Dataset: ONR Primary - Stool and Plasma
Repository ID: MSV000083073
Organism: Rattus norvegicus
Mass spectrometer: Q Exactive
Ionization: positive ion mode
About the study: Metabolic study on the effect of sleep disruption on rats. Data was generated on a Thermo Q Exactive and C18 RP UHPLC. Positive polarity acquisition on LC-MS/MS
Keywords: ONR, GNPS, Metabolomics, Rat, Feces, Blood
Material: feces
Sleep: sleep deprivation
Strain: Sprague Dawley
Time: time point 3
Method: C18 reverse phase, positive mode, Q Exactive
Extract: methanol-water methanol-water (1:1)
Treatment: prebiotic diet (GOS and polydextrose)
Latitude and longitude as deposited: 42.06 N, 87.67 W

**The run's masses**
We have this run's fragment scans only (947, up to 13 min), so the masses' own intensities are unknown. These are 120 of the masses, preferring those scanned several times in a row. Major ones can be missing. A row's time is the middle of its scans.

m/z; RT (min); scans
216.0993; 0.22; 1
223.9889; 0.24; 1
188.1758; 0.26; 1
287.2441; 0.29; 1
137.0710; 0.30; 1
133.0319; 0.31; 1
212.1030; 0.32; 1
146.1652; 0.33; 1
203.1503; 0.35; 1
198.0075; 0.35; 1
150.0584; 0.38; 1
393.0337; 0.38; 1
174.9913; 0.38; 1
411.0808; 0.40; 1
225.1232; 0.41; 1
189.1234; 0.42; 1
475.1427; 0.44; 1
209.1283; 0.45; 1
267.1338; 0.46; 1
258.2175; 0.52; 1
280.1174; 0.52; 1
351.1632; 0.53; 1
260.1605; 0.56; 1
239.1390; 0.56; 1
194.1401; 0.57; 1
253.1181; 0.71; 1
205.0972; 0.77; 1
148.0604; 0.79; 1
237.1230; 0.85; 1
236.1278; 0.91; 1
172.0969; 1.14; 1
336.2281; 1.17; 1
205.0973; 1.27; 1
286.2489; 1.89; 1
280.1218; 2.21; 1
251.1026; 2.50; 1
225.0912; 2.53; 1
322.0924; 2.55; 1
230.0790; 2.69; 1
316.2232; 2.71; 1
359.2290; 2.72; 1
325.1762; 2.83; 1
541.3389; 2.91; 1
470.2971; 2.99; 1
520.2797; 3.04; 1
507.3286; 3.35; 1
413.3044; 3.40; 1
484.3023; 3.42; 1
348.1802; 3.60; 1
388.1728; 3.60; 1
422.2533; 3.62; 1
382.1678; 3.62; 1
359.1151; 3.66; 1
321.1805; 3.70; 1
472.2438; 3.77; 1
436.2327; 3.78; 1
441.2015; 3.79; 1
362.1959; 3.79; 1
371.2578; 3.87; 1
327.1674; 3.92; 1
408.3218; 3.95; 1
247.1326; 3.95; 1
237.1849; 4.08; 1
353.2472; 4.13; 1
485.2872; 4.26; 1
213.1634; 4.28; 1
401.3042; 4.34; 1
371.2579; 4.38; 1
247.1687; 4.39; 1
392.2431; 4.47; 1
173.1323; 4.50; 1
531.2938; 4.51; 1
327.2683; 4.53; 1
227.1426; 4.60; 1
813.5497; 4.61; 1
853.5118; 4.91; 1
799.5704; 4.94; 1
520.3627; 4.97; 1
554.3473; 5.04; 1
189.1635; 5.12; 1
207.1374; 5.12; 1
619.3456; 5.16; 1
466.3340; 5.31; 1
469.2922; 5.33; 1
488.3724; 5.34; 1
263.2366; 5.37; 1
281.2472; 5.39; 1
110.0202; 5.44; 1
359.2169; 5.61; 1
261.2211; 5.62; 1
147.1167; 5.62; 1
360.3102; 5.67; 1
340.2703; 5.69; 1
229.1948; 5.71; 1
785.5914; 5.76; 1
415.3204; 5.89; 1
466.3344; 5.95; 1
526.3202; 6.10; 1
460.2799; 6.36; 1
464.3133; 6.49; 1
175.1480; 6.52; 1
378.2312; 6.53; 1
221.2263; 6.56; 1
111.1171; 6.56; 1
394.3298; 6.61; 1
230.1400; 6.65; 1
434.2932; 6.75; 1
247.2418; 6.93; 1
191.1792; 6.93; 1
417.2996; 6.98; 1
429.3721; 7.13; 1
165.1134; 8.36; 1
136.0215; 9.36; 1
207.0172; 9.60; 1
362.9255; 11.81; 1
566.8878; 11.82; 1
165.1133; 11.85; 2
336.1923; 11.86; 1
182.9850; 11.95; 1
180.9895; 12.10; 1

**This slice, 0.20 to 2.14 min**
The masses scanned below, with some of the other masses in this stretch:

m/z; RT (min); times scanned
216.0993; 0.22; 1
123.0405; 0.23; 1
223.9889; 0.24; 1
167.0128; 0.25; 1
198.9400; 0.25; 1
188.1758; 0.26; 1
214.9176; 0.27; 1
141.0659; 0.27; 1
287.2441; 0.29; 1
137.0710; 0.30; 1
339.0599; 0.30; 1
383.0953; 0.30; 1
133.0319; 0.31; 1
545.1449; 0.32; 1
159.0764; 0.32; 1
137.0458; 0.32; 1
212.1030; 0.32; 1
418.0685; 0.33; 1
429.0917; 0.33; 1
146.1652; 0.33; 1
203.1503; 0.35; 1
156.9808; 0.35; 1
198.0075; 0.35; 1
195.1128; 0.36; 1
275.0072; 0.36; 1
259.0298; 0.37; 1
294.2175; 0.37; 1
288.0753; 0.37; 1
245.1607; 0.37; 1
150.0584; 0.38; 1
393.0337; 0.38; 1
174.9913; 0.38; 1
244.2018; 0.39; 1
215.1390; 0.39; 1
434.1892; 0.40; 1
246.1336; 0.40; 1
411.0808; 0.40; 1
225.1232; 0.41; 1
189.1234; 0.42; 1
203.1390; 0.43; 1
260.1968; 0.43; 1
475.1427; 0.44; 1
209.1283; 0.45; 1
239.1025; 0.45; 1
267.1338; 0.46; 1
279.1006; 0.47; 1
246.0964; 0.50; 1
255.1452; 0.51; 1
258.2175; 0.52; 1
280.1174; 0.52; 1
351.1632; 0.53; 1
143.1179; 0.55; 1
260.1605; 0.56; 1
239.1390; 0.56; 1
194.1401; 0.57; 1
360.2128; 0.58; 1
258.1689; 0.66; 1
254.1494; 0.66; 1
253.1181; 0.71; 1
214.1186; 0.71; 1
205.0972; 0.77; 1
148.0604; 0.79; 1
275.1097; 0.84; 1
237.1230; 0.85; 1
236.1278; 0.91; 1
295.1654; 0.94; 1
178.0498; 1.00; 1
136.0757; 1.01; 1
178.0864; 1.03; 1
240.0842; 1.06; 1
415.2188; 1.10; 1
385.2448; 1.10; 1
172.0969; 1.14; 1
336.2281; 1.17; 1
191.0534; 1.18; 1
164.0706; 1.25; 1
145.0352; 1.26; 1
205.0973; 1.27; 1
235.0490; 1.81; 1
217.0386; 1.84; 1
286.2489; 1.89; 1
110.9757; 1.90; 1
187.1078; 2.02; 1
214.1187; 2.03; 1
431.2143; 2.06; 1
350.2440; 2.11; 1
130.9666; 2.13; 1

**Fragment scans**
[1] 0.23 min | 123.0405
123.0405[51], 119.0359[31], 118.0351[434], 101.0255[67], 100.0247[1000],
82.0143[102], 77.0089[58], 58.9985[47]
Reads as magnesium adduct ion (MgC4H7N2O+).

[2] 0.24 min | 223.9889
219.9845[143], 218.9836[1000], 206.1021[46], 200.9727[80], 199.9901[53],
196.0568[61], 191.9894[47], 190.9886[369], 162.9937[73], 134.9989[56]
Reads as metal adduct ion.

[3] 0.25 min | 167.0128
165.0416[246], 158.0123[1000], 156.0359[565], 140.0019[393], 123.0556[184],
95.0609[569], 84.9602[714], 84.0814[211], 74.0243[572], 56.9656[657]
Reads as inorganic or metal-containing ion. This scan alone may not settle the call.

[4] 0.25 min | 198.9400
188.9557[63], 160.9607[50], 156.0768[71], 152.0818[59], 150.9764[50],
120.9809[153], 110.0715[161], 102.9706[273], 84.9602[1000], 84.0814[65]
Reads as inorganic or metal-containing ion.

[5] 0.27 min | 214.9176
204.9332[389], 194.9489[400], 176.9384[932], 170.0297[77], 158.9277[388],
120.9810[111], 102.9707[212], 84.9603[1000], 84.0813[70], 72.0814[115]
Reads as inorganic or metal-containing ion.

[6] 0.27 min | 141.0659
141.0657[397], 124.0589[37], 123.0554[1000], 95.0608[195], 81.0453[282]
Tentatively imidazole propionate, O=C(O)CCc1c[nH]cn1 (C6H8N2O2, [M+H]+).
Candidates for C6H8N2O2 [M+H]+, with the chance of each: imidazole propionate, O=C(O)CCc1c[nH]cn1 (0.53); 2-(1,2-dihydropyrazin-2-yl)acetic acid, O=C(O)CC1C=NC=CN1 (0.05); none of these (0.42)
Annotated peaks: 81.0453 C4H5N2+; 95.0608 C5H7N2+; 123.0554 C6H7N2O+; 141.0657 C6H9N2O2+ precursor

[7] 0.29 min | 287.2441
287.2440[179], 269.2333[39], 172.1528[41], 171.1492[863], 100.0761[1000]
[M+H]+ of C14H30N4O2, probably N1,N12-Diacetylspermine, CC(=O)NCCCNCCCCNCCCNC(C)=O.
Candidates for C14H30N4O2 [M+H]+, with the chance of each: N1,N12-Diacetylspermine, CC(=O)NCCCNCCCCNCCCNC(C)=O (0.73); none of these (0.27)
Annotated peaks: 100.0761 C5H10NO+ from *CCCNC(C)=O; 171.1492 C9H19N2O+ from *CCCCNCCCNC(C)=O; 287.2440 C14H31N4O2+ precursor

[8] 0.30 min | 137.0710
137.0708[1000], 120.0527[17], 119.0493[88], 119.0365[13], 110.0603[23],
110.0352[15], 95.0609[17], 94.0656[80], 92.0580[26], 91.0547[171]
Composition C7H9N2O+; not identified further.

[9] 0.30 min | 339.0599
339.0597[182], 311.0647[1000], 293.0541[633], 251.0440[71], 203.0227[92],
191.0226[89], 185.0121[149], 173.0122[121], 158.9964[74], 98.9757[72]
Reads as metal adduct ion.

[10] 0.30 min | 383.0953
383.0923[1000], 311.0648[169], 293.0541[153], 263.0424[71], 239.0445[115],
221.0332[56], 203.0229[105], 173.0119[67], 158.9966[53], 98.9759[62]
Unknown.

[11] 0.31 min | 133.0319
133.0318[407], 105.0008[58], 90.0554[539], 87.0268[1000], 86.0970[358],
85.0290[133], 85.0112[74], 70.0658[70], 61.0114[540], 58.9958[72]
Mass differences fit CH2O2 to 87.0268, CH4S to 85.0290. By mass alone: 85.0290 C4H5O2+.

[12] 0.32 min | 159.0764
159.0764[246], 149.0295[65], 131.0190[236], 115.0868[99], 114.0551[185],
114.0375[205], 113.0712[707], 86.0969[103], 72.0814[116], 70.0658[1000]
Ion C6H11N2O3+, likely [M+H]+ of C6H10N2O3; structure open.
Annotated peaks: 70.0658 C4H8N+; 72.0814 C4H10N+; 113.0712 C5H9N2O+; 114.0551 C5H8NO2+; 115.0868 C5H11N2O+; 159.0764 C6H11N2O3+ precursor

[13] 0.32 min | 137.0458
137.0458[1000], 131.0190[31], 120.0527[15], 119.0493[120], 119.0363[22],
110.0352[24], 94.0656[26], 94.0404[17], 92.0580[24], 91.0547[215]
Composition C5H5N4O+; not identified further.

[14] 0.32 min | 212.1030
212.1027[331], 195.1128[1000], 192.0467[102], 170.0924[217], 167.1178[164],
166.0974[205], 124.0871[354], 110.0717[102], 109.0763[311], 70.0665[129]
Composition C9H14N3O3+; not identified further.

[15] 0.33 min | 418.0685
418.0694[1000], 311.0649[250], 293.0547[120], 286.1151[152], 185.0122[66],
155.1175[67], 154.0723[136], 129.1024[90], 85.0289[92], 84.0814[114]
By mass alone: 129.1024 C6H13N2O+, 85.0289 C4H5O2+, 84.0814 C5H10N+. Commonly read as 84.0814 (lysine or pipecolate immonium), though other structures fit.

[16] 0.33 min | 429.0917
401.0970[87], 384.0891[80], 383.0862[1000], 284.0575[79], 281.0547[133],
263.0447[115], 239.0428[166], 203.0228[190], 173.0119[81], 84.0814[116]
Mass differences fit CH2O2 to 383.0862. By mass alone: 84.0814 C5H10N+.

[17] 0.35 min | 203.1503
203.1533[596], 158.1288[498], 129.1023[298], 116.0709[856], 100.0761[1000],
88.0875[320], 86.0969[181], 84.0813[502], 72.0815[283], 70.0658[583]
Mass differences fit CH3NO to 158.1288. Tentative formulas, best first: C8H19N4O2+ 0.66. If right, neutral C8H18N4O2, [M+H]+. Under C8H19N4O2+: assigned product ions: 158.1288 C7H16N3O+, 129.1023 C6H13N2O+, 116.0709 C5H10NO2+, 100.0761 C5H10NO+, 88.0875 C3H10N3+, 86.0969 C5H12N+, 84.0813 C5H10N+, 72.0815 C4H10N+, 70.0658 C4H8N+. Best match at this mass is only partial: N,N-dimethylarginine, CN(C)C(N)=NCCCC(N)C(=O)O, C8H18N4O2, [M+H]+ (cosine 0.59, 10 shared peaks). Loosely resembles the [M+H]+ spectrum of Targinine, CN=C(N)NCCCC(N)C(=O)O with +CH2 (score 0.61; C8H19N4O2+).

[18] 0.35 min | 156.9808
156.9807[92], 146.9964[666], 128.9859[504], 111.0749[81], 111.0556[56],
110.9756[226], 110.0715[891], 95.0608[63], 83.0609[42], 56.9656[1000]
Mass differences fit CO to 128.9859, CH2O2 to 110.9756.

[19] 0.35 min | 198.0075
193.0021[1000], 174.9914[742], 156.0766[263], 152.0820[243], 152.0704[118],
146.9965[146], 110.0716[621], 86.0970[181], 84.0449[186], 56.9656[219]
Reads as metal adduct ion.

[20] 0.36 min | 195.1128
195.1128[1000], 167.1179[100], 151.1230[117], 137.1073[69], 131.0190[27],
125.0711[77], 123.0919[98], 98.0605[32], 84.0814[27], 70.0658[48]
Composition C10H15N2O2+; not identified further. This scan alone may not settle the call.
Annotated peaks: 70.0658 C4H8N+; 84.0814 C5H10N+; 98.0605 C5H8NO+; 123.0919 C7H11N2+; 125.0711 C6H9N2O+; 137.1073 C8H13N2+; 151.1230 C9H15N2+; 167.1179 C9H15N2O+; 195.1128 C10H15N2O2+ precursor

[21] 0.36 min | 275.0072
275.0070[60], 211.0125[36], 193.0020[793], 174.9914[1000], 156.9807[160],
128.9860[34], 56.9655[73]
Reads as metal adduct ion.

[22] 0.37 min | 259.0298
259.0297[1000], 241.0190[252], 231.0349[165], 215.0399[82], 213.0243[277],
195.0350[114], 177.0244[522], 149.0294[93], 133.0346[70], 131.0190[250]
Mass differences fit H2O to 241.0190, CO to 231.0349, CO2 to 215.0399, CH2O2 to 213.0243. Tentative formulas, best first: C10H12ClN2O2S+ 0.83; C9H12N2O3PS+ 0.16. If right, neutral C10H11ClN2O2S, [M+H]+. Under C10H12ClN2O2S+: fragments: 241.0190 C10H10ClN2OS+, 231.0349 C9H12ClN2OS+, 215.0399 C9H12ClN2S+, 213.0243 C9H10ClN2S+, 177.0244 C6H10ClN2S+.

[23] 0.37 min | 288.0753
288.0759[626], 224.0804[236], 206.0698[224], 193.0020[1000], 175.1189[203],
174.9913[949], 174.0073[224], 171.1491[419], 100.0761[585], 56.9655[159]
Tentative formulas, best first: C8H20NO6P2+ 0.62. If right, neutral C8H19NO6P2, [M+H]+. Under C8H20NO6P2+: assigned product ions: 193.0020 C2H11O6P2+, 174.9913 C2H9O5P2+, 174.0073 C2H10NO4P2+, 100.0761 C5H10NO+.

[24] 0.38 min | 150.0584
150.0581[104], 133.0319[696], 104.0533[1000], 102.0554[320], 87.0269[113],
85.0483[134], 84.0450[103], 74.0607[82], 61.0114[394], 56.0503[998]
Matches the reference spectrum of Methionine. Formula C5H11NO2S, ion [M+H]+, structure CSCCC(N)C(=O)O.
Annotated peaks: 56.0503 C3H6N+; 61.0114 C2H5S+; 74.0607 C3H8NO+; 84.0450 C4H6NO+; 87.0269 C4H7S+; 102.0554 C4H8NO2+; 104.0533 C4H10NS+; 133.0319 C5H9O2S+; 150.0581 C5H12NO2S+ precursor

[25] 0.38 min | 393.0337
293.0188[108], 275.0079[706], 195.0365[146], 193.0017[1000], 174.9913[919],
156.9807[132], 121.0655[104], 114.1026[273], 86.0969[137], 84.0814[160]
By mass alone: 121.0655 C8H9O+, 114.1026 C5H12N3+, 86.0969 C5H12N+, 84.0814 C5H10N+. Commonly read as 84.0814 (lysine or pipecolate immonium), though other structures fit.

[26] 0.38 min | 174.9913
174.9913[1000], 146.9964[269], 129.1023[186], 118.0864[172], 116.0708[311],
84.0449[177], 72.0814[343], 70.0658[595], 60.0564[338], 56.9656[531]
Mass differences fit CO to 146.9964.

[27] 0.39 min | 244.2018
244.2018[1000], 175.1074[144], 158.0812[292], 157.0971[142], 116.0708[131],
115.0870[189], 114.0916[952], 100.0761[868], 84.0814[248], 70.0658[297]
Composition C12H26N3O2+; not identified further. This scan alone may not settle the call.
Annotated peaks: 70.0658 C4H8N+; 84.0814 C5H10N+; 100.0761 C5H10NO+; 114.0916 C6H12NO+; 115.0870 C5H11N2O+; 116.0708 C5H10NO2+; 157.0971 C7H13N2O2+; 244.2018 C12H26N3O2+ precursor

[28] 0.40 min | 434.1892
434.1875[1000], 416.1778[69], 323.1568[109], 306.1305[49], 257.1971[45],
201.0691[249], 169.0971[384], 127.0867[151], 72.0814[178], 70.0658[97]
Ion C17H32N5O4S2+, likely [M+H]+ of C17H31N5O4S2; structure open.
Annotated peaks: 70.0658 C4H8N+; 72.0814 C4H10N+; 127.0867 C6H11N2O+; 169.0971 C8H13N2O2+; 201.0691 C8H13N2O2S+; 257.1971 C12H25N4O2+; 306.1305 C12H24N3O2S2+; 323.1568 C12H27N4O2S2+; 416.1778 C17H30N5O3S2+; 434.1875 C17H32N5O4S2+ precursor

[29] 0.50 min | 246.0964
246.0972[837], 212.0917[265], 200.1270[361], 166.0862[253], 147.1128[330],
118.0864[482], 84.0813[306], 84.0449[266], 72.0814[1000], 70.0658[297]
Composition C10H16NO6+; not identified further. This scan alone may not settle the call.
Annotated peaks: 70.0658 C4H8N+; 72.0814 C4H10N+; 84.0449 C4H6NO+; 84.0813 C5H10N+; 118.0864 C5H12NO2+; 166.0862 C9H12NO2+; 246.0972 C10H16NO6+ precursor

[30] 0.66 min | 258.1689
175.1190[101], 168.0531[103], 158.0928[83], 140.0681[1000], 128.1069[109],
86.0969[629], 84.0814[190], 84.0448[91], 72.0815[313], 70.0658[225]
Best ion formula, uncertain: C13H24NO4+. This scan alone may not settle the call.
Candidates for C13H23NO4 [M+H]+, with the chance of each: 4-oxo-4-(2,2,6,6-tetramethylpiperidin-4-yl)oxybutanoic acid, CC1(C)CC(OC(=O)CCC(=O)O)CC(C)(C)N1 (0.32); COC(=O)CC(=O)OC1CC(C)(C)NC(C)(C)C1 (0.05); none of these (0.63)
Annotated peaks: 70.0658 C4H8N+; 72.0815 C4H10N+; 84.0448 C4H6NO+; 84.0814 C5H10N+; 86.0969 C5H12N+; 128.1069 C7H14NO+

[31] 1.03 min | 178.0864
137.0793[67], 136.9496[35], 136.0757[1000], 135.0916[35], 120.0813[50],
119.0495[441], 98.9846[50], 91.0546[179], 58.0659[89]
Ion C10H12NO2+, likely [M+H]+ of C10H11NO2; structure open.
Annotated peaks: 58.0659 C3H8N+; 91.0546 C7H7+; 119.0495 C8H7O+; 120.0813 C8H10N+; 136.0757 C8H10NO+

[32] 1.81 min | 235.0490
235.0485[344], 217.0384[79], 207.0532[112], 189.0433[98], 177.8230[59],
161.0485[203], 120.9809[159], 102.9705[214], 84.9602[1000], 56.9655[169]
Reads as calcium adduct ion (CaC7H15O6+).

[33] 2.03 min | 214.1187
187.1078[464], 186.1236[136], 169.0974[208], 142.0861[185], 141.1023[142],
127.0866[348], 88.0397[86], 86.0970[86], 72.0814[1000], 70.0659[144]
Composition C9H16N3O3+; not identified further. Likely class: Carboxylic acids and derivatives.
Candidates, with the chance of each: Asn-Val, CC(C)C(NC(=O)C(N)CC(N)=O)C(=O)O as [M+H-H2O]+ (0.14); 2-[(2S,5S)-3,6-dioxo-5-propan-2-ylpiperazin-2-yl]acetamide, CC(C)C1NC(=O)C(CC(N)=O)NC1=O as [M+H]+ (in silico) (0.07); none of these (0.79)
Annotated peaks: 70.0659 C4H8N+; 72.0814 C4H10N+; 86.0970 C5H12N+; 88.0397 C3H6NO2+; 127.0866 C6H11N2O+; 141.1023 C7H13N2O+; 142.0861 C7H12NO2+; 169.0974 C8H13N2O2+; 186.1236 C8H16N3O2+; 187.1078 C8H15N2O3+

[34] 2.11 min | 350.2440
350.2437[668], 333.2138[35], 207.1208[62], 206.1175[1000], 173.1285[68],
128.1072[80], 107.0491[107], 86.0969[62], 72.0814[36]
Ion C19H32N3O3+, likely [M+H]+ of C19H31N3O3; structure open.
Candidates for C19H31N3O3 [M+H]+, with the chance of each: CCC(=O)NCCCCNCCCNC(=O)CCc1ccc(O)cc1 (in silico) (0.17); none of these (0.83)
Annotated peaks: 86.0969 C5H12N+; 107.0491 C7H7O+; 128.1072 C7H14NO+; 173.1285 C8H17N2O2+; 206.1175 C12H16NO2+; 350.2437 C19H32N3O3+ precursor

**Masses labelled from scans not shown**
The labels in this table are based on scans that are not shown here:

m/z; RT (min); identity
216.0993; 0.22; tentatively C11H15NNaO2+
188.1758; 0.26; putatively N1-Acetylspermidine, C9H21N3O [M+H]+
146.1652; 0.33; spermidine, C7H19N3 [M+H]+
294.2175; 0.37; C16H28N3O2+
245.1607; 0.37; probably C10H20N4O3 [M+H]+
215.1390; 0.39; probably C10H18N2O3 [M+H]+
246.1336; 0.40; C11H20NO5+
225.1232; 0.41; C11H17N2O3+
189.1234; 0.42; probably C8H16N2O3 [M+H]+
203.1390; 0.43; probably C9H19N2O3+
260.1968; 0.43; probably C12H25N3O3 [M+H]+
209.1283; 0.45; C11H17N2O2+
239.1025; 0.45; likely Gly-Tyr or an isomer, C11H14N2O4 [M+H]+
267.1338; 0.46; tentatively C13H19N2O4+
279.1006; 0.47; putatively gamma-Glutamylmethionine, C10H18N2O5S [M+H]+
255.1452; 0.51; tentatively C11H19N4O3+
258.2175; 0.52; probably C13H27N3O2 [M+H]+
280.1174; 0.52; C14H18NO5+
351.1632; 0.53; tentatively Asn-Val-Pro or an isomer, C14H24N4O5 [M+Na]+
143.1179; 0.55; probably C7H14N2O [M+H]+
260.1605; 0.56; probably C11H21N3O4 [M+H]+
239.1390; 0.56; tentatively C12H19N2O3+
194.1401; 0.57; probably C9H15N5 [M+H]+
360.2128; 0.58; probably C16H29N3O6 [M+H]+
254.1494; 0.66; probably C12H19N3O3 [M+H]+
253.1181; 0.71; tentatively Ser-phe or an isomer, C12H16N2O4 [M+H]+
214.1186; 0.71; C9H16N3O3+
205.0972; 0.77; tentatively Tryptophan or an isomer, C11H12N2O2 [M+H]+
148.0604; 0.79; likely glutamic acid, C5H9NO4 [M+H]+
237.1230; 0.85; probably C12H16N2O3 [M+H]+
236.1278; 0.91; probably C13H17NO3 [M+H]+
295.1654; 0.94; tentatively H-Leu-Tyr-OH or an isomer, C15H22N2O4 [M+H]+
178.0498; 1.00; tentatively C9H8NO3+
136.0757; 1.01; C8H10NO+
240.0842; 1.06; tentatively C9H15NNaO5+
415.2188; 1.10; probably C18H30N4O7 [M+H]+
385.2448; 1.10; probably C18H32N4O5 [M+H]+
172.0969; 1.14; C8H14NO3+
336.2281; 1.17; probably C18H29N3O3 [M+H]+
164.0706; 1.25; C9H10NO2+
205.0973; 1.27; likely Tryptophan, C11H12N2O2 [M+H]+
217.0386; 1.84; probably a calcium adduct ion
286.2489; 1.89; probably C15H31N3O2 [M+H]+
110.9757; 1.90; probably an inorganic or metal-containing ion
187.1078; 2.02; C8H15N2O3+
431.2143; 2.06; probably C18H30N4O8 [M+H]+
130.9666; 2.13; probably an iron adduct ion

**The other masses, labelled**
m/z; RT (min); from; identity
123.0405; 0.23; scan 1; probably a magnesium adduct ion
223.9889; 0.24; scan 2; probably a metal adduct ion
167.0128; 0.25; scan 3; probably an inorganic or metal-containing ion
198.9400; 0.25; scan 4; probably an inorganic or metal-containing ion
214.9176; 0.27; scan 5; probably an inorganic or metal-containing ion
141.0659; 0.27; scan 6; tentatively imidazole propionate, C6H8N2O2 [M+H]+
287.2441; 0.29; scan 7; likely N1,N12-Diacetylspermine, C14H30N4O2 [M+H]+
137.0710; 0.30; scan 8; probably C7H9N2O+
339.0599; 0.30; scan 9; probably a metal adduct ion
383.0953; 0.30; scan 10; no label
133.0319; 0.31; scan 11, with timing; probably [M+H-NH3]+ of the molecule that gives 150.0584 (putatively Methionine)
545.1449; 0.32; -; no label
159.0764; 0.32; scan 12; probably C6H10N2O3 [M+H]+
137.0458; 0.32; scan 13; probably C5H5N4O+
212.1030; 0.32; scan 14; probably C9H14N3O3+
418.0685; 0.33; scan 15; no label
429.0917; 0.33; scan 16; no label
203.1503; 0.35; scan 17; no label
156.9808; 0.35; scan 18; no label
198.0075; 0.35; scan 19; probably a metal adduct ion
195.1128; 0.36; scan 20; probably C10H15N2O2+
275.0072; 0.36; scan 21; probably a metal adduct ion
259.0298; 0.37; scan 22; no label
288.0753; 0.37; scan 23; no label
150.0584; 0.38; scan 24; putatively Methionine, C5H11NO2S [M+H]+
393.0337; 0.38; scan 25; no label
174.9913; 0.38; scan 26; no label
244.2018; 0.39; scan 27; probably C12H26N3O2+
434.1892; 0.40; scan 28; probably C17H31N5O4S2 [M+H]+
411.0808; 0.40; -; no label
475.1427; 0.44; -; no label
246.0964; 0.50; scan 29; probably C10H16NO6+
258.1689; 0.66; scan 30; tentatively C13H24NO4+
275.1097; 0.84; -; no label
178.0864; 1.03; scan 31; probably C10H11NO2 [M+H]+
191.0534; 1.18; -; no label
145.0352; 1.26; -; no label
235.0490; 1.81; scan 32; probably a calcium adduct ion
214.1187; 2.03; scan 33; C9H16N3O3+
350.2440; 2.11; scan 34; probably C19H31N3O3 [M+H]+

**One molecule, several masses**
- At 0.38 min, 2 masses probably come from one molecule, putatively Methionine (C5H11NO2S): 150.0584 [M+H]+ and 133.0319 [M+H-NH3]+.